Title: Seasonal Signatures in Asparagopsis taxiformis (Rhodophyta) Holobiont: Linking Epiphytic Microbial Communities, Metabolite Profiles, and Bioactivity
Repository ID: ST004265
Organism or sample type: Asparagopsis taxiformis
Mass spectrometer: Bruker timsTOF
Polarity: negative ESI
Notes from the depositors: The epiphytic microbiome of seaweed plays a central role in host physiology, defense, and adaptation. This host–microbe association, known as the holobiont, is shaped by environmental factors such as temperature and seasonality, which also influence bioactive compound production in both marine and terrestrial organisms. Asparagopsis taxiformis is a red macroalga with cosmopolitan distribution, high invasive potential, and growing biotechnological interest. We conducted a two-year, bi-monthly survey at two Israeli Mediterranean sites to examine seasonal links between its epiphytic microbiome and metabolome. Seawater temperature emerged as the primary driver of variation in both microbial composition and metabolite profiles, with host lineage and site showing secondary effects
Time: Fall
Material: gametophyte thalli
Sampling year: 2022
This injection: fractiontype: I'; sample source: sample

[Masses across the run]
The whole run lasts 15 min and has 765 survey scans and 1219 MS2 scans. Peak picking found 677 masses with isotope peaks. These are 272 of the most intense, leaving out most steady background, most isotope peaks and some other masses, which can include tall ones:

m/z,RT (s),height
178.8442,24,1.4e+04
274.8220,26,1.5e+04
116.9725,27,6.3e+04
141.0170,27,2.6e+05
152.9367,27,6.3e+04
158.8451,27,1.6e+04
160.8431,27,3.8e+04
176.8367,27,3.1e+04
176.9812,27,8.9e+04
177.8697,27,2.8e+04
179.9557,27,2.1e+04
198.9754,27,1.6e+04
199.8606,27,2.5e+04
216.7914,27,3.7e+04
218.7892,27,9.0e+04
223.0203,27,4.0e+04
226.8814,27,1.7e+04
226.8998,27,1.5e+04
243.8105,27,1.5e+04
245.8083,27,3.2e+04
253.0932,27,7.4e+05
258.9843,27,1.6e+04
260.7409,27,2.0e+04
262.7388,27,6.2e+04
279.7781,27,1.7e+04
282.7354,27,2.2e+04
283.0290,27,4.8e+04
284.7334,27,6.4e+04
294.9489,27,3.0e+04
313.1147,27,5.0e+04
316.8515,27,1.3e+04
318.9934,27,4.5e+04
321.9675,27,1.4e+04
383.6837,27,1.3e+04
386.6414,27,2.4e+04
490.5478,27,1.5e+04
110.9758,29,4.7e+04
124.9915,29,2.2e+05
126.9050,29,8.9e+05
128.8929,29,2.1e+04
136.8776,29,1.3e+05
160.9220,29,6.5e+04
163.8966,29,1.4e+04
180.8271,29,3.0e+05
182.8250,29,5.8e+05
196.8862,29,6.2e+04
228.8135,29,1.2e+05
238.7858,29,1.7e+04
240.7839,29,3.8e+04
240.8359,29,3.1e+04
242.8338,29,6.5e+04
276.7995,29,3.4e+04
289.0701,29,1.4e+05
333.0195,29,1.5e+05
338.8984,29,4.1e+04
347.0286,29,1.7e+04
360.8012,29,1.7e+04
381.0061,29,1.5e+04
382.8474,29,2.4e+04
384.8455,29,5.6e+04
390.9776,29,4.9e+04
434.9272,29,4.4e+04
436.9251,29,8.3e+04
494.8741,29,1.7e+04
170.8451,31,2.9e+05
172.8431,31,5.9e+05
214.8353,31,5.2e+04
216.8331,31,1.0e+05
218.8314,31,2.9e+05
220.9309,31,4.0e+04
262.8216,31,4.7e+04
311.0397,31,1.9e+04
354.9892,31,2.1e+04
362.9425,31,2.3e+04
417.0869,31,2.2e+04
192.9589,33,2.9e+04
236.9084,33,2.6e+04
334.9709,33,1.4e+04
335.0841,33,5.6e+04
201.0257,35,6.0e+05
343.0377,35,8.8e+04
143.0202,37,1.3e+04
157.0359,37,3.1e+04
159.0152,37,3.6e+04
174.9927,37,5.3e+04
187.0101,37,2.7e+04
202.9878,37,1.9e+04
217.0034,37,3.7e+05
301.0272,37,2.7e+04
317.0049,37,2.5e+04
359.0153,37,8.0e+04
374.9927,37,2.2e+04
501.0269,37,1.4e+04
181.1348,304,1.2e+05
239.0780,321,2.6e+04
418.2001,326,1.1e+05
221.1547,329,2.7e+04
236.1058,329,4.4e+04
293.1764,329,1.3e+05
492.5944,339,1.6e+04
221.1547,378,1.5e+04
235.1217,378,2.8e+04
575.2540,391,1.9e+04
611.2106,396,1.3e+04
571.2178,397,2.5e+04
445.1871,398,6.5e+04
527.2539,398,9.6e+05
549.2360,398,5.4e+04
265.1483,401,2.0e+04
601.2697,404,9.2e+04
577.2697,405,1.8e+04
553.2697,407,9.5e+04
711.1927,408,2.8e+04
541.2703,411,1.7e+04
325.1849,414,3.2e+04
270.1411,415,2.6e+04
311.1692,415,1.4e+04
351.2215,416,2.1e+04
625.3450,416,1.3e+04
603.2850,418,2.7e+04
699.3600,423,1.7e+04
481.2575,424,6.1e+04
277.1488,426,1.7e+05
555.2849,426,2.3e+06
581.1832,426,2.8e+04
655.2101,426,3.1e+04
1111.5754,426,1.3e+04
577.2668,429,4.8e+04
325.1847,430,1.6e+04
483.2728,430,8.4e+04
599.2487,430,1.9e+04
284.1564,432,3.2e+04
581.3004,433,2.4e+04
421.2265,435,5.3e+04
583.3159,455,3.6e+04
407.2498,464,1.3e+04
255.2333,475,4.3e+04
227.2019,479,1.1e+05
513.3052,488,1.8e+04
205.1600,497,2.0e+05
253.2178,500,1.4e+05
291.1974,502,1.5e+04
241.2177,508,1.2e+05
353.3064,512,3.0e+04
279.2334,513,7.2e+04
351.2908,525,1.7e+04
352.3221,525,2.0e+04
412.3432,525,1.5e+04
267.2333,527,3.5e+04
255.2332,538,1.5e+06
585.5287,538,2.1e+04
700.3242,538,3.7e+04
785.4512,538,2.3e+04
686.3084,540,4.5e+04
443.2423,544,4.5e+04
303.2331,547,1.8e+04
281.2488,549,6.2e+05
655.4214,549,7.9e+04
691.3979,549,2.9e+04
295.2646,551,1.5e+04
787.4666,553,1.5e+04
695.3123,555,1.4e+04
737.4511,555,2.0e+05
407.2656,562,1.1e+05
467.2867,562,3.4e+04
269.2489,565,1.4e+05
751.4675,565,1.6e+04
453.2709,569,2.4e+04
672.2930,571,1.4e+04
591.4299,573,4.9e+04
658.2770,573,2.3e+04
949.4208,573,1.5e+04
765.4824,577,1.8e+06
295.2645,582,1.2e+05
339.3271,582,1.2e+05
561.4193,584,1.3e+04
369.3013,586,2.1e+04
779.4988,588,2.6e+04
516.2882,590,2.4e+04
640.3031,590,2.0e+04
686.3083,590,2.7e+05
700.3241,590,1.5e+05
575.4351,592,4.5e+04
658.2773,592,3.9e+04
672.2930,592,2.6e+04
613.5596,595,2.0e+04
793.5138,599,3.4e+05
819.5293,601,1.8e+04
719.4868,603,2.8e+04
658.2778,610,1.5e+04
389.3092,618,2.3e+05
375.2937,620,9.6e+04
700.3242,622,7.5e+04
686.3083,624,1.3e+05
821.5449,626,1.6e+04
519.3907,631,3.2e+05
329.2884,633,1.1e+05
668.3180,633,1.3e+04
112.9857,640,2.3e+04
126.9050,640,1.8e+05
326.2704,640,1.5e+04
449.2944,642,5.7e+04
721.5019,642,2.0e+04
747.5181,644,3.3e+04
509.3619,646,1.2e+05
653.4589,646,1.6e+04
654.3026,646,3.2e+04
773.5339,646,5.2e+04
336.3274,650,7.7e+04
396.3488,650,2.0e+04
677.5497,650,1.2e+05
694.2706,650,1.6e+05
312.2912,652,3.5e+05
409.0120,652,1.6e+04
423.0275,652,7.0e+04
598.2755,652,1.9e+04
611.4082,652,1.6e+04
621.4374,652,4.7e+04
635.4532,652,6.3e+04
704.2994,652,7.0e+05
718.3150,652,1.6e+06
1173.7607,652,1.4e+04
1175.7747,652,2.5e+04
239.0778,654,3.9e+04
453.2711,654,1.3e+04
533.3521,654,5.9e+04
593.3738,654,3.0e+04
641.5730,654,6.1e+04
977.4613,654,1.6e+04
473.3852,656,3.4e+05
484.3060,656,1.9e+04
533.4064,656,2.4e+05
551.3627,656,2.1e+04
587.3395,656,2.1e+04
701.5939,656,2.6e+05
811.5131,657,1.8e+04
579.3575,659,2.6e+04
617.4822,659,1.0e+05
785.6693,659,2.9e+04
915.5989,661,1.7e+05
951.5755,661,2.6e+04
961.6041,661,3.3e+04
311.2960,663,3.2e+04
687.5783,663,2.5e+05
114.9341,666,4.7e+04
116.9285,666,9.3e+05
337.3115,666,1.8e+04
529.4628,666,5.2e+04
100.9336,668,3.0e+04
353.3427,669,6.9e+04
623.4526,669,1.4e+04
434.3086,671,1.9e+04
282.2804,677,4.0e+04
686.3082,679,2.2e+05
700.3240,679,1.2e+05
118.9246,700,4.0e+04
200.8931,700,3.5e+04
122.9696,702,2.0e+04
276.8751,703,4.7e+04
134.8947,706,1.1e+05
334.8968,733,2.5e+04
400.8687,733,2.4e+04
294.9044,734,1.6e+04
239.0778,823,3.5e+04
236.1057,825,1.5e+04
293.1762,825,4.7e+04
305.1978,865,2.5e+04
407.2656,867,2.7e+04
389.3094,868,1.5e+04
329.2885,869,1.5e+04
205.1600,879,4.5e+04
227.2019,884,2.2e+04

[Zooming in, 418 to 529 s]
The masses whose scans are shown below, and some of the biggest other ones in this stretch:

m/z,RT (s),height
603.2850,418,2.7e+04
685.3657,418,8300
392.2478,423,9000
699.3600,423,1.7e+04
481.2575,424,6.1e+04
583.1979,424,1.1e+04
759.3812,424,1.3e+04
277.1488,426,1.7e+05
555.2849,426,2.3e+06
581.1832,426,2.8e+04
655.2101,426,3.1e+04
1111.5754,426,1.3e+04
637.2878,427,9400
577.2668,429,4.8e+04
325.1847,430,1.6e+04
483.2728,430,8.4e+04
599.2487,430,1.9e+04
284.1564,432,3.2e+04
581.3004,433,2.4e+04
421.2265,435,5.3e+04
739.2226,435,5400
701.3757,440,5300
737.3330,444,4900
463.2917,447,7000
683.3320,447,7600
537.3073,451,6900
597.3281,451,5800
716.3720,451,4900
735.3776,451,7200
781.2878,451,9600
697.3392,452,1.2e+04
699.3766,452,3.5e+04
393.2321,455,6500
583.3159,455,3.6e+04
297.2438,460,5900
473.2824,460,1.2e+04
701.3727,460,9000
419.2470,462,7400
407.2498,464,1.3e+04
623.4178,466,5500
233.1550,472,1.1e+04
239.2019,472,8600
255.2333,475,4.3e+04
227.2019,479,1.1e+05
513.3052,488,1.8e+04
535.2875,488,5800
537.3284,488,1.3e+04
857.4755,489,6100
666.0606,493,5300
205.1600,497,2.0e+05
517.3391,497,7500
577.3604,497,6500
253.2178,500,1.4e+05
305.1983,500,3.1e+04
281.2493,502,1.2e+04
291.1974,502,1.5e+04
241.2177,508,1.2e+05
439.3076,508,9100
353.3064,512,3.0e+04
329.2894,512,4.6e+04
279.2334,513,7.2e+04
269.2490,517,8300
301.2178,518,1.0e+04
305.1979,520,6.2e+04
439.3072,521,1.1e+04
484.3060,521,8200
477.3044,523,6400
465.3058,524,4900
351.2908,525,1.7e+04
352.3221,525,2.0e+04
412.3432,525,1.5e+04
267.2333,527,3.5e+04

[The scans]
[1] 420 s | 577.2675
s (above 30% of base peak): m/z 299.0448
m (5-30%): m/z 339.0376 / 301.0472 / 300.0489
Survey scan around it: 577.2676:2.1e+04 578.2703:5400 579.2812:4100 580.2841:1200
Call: Tentatively the lipid SQMG 16:0 (C25H48O11S, [M+Na-2H]-). This ion alone may not settle the call.

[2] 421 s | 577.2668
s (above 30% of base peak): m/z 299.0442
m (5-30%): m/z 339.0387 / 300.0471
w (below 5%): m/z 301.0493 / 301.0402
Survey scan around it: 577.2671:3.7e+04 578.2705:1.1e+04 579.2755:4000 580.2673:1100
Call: Tentatively the lipid SQMG 16:0 (C25H48O11S, [M+Na-2H]-). This ion alone may not settle the call.

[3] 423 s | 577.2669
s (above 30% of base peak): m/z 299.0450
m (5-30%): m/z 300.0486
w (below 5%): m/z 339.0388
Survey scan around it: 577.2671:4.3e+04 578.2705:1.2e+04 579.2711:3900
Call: Tentatively the lipid SQMG 16:0 (C25H48O11S, [M+Na-2H]-). This ion alone may not settle the call.

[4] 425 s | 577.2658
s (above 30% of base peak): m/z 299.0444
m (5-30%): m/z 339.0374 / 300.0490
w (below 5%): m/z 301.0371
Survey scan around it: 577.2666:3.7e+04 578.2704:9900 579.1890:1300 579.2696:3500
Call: Tentatively the lipid SQMG 16:0 (C25H48O11S, [M+Na-2H]-). This ion alone may not settle the call.

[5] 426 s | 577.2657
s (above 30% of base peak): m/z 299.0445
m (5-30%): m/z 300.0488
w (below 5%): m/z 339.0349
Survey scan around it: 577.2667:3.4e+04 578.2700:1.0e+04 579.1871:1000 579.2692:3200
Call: Tentatively the lipid SQMG 16:0 (C25H48O11S, [M+Na-2H]-). This ion alone may not settle the call.

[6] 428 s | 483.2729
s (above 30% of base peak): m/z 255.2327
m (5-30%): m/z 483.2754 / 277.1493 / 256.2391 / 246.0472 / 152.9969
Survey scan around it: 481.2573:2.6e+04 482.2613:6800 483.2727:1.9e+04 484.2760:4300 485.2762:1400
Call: Ion C22H44O9P-, likely [M-H]- of C22H45O9P; structure open. Likely class: Glycerophospholipids. This scan alone may not settle the call.

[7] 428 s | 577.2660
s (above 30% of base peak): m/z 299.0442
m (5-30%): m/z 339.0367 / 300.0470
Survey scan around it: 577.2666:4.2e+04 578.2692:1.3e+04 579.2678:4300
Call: Tentatively the lipid SQMG 16:0 (C25H48O11S, [M+Na-2H]-). This ion alone may not settle the call.

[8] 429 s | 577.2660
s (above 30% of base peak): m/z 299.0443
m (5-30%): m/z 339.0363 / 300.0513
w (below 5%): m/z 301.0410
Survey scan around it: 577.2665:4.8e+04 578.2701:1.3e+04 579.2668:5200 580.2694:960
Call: Tentatively the lipid SQMG 16:0 (C25H48O11S, [M+Na-2H]-). This ion alone may not settle the call.

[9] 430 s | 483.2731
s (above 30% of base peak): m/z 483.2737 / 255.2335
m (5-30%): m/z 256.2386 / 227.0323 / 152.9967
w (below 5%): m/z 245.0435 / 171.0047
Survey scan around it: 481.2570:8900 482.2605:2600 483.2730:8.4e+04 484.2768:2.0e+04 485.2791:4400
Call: Level 3: LPG 16:0 | C22H45O9P | [M-H]-. Branching and the place of the chain on the backbone are not determined.

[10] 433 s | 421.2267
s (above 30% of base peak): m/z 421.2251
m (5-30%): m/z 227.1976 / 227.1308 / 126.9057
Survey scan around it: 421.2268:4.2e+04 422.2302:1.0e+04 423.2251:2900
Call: Ion formula probably C20H37O7S-. This scan alone may not settle the call.

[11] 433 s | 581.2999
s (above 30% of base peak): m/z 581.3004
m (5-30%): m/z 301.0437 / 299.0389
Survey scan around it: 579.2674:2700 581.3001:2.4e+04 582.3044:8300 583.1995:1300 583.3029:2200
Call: Tentatively the lipid SQMG 18:1 (C27H50O11S, [M-H]-). This scan alone may not settle the call.

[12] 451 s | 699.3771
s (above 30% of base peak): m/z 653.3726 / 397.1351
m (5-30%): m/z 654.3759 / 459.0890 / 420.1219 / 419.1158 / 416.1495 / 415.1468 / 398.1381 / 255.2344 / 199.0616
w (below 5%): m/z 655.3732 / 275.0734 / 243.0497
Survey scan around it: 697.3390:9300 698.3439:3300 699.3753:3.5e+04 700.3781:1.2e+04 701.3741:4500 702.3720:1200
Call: Formula only (level 4): ion C43H50F3N2O3-; adduct uncertain.

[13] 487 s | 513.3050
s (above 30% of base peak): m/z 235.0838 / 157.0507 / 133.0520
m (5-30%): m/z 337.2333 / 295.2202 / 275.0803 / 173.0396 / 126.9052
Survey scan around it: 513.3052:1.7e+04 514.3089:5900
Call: Ion formula probably C25H46NaO9-. This ion alone may not settle the call.

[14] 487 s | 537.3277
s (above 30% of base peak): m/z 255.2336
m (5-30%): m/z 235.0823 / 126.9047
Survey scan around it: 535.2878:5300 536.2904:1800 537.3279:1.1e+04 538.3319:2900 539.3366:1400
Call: Ion formula probably C26H49O11-. This ion alone may not settle the call.

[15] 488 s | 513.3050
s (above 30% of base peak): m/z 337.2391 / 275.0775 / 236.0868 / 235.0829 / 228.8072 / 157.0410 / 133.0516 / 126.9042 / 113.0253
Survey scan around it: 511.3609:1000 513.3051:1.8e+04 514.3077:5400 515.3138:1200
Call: Tentatively the lipid MGMG 16:0 (C25H48O9, [M+Na-2H]-). This ion alone may not settle the call.

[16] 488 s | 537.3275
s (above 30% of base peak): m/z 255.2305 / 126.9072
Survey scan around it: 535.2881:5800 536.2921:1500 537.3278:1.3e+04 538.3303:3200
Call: Elutes with scan 15, and together they fit one molecule, C25H48O9, as [M+Na-2H]- there and [M+HCOO]- here. So this ion is probably C26H49O11-.

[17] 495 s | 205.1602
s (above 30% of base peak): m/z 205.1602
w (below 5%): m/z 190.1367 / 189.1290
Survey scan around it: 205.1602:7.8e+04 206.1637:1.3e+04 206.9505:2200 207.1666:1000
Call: [M-H]- of C14H22O; best candidate, uncertain: 2,4-di-tert-Butylphenol, CC(C)(C)c1ccc(O)c(C(C)(C)C)c1.
Chance of each structure for C14H22O [M-H]-:
  2,4-di-tert-Butylphenol, CC(C)(C)c1ccc(O)c(C(C)(C)C)c1 (54%)
  2,6-Di-tert-butylphenol, CC(C)(C)c1cccc(C(C)(C)C)c1O (9%)
  2,5-Di-tert-butylphenol, CC(C)(C)c1ccc(C(C)(C)C)c(O)c1 (6%)
  none of these (31%)

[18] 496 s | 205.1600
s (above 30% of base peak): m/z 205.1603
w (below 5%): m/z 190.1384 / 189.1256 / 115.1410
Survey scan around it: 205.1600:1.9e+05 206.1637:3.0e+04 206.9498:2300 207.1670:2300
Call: Composition C14H21O-; not identified further. This scan alone may not settle the call.

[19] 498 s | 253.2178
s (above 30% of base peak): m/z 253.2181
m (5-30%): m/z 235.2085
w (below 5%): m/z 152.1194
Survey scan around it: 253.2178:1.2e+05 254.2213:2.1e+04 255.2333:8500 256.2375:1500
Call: Composition C16H29O2-; not identified further. This scan alone may not settle the call.

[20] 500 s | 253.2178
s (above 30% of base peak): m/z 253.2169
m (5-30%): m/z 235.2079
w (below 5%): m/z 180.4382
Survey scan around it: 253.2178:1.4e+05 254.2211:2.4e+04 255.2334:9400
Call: Neutral losses: H2O to 235.2079. Composition C16H29O2-; not identified further. This scan alone may not settle the call.

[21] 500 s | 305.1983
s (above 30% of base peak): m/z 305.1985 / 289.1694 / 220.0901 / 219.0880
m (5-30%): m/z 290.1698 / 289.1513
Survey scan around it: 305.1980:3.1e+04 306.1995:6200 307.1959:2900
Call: Ion formula probably C15H29O6-. This scan alone may not settle the call.

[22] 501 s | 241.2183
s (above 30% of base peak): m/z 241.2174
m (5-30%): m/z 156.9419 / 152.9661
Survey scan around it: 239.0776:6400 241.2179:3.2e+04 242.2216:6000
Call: Composition C15H29O2-; not identified further. This scan alone may not settle the call.

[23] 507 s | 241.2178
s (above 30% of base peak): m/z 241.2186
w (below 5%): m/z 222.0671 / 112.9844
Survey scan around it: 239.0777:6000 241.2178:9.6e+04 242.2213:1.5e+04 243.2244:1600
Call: Ion formula probably C15H29O2-.

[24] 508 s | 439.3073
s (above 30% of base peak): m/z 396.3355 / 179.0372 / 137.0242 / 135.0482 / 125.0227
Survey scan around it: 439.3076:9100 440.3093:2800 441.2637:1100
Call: Composition C25H43O6-; not identified further. This scan alone may not settle the call. Some main peaks are unassigned, so the spectrum may be mixed.

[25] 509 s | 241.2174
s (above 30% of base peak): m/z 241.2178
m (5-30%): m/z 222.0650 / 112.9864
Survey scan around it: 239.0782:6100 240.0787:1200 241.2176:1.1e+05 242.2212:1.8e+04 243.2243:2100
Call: Ion formula probably C15H29O2-.

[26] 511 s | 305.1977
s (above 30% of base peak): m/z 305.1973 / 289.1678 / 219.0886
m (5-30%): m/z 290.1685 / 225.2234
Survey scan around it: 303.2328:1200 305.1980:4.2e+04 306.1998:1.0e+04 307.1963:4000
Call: Ion formula probably C15H29O6-. This scan alone may not settle the call.

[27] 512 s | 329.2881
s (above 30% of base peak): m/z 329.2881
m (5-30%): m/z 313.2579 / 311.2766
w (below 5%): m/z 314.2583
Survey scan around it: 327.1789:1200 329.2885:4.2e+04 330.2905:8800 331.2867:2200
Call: Neutral losses: H2O to 311.2766. Ion formula probably C20H41OS-. This scan alone may not settle the call.

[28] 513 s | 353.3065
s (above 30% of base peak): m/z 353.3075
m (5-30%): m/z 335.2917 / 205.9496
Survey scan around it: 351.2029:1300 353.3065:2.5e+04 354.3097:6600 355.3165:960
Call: Composition C22H41O3-; not identified further. This scan alone may not settle the call.

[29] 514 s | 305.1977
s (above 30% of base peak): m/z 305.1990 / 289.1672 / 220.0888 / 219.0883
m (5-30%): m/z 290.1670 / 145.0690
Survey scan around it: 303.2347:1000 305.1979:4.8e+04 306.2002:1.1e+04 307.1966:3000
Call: Ion formula probably C15H29O6-. This scan alone may not settle the call.

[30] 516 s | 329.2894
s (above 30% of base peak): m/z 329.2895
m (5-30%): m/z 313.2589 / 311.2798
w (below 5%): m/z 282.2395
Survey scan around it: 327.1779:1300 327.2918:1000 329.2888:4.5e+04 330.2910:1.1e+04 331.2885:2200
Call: Neutral losses: H2O to 311.2798. Ion formula probably C20H41OS-. This scan alone may not settle the call.

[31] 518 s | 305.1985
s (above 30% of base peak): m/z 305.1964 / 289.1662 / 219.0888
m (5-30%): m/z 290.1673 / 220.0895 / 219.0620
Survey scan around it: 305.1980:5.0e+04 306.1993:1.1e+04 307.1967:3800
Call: Ion formula probably C15H29O6-. This scan alone may not settle the call.

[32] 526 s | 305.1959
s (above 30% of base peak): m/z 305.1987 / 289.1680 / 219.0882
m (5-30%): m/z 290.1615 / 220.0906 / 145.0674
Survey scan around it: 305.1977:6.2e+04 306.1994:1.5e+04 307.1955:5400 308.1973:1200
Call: Ion formula probably C15H29O6-. This scan alone may not settle the call.

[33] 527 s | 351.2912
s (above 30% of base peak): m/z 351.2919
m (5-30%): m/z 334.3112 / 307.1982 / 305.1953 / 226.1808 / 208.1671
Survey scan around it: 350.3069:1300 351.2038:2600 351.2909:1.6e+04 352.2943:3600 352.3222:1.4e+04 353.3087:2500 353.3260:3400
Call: Ion formula probably C22H39O3-. This scan alone may not settle the call.

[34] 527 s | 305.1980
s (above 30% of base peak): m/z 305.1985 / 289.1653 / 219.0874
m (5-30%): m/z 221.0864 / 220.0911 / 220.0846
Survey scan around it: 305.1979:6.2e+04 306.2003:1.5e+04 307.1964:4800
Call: Ion formula probably C15H29O6-. This scan alone may not settle the call.

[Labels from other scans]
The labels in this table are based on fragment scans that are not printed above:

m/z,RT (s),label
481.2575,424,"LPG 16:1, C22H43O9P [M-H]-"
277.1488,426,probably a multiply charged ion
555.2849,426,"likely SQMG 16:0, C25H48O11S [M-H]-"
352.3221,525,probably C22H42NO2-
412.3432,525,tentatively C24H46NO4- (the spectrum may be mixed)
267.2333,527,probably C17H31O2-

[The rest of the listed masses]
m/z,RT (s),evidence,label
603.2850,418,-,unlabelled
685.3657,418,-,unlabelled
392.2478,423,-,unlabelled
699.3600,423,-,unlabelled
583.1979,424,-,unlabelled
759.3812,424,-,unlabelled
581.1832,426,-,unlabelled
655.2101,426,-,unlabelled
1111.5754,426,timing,probably [2M-H]- of the molecule that gives 555.2849 (likely SQMG 16:0)
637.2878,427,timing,probably [M-H+CH3COONa]- of the molecule that gives 555.2849 (likely SQMG 16:0)
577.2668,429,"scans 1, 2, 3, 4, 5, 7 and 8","tentatively SQMG 16:0, C25H48O11S [M+Na-2H]-"
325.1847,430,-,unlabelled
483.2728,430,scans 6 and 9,"LPG 16:0, C22H45O9P [M-H]-"
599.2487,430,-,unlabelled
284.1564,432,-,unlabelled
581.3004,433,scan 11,"tentatively SQMG 18:1, C27H50O11S [M-H]-"
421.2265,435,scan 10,tentatively C20H37O7S-
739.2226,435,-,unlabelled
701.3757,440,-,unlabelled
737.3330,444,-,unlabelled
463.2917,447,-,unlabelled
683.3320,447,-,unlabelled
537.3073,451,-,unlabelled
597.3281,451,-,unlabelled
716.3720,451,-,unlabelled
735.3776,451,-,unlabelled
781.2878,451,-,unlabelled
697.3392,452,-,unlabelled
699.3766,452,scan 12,C43H50F3N2O3-
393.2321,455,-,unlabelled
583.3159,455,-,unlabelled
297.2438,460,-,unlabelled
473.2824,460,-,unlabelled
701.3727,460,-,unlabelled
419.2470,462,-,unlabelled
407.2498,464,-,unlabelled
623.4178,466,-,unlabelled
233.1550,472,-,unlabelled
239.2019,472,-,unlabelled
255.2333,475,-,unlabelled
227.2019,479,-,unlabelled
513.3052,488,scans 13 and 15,"tentatively MGMG 16:0, C25H48O9 [M+Na-2H]-"
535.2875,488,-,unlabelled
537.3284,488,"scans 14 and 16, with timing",probably [M+HCOO]- of the molecule that gives 513.3052 (tentatively MGMG 16:0)
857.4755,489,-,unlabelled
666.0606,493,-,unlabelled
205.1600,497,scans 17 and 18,"tentatively 2,4-di-tert-Butylphenol, C14H22O [M-H]-, usually a lab contaminant"
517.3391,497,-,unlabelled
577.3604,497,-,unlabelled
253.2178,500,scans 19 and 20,probably C16H29O2-
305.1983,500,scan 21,tentatively C15H29O6-
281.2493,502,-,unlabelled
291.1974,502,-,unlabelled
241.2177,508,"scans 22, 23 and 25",probably C15H29O2-
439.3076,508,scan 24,probably C25H43O6- (the spectrum may be mixed)
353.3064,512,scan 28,probably C22H41O3-
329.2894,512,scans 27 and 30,tentatively C20H41OS-
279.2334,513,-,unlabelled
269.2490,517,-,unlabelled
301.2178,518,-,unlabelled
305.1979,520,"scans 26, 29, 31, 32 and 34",tentatively C15H29O6-
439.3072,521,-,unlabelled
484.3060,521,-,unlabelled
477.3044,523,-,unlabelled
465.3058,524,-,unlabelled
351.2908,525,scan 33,tentatively C22H39O3-

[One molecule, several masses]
- At 426 s, 3 masses probably come from one molecule, likely SQMG 16:0 (C25H48O11S): 555.2849 [M-H]-, 637.2878 [M-H+CH3COONa]- and 1111.5754 [2M-H]-.
- At 488 s, 2 masses probably come from one molecule, tentatively MGMG 16:0 (C25H48O9): 513.3052 [M+Na-2H]- and 537.3284 [M+HCOO]-.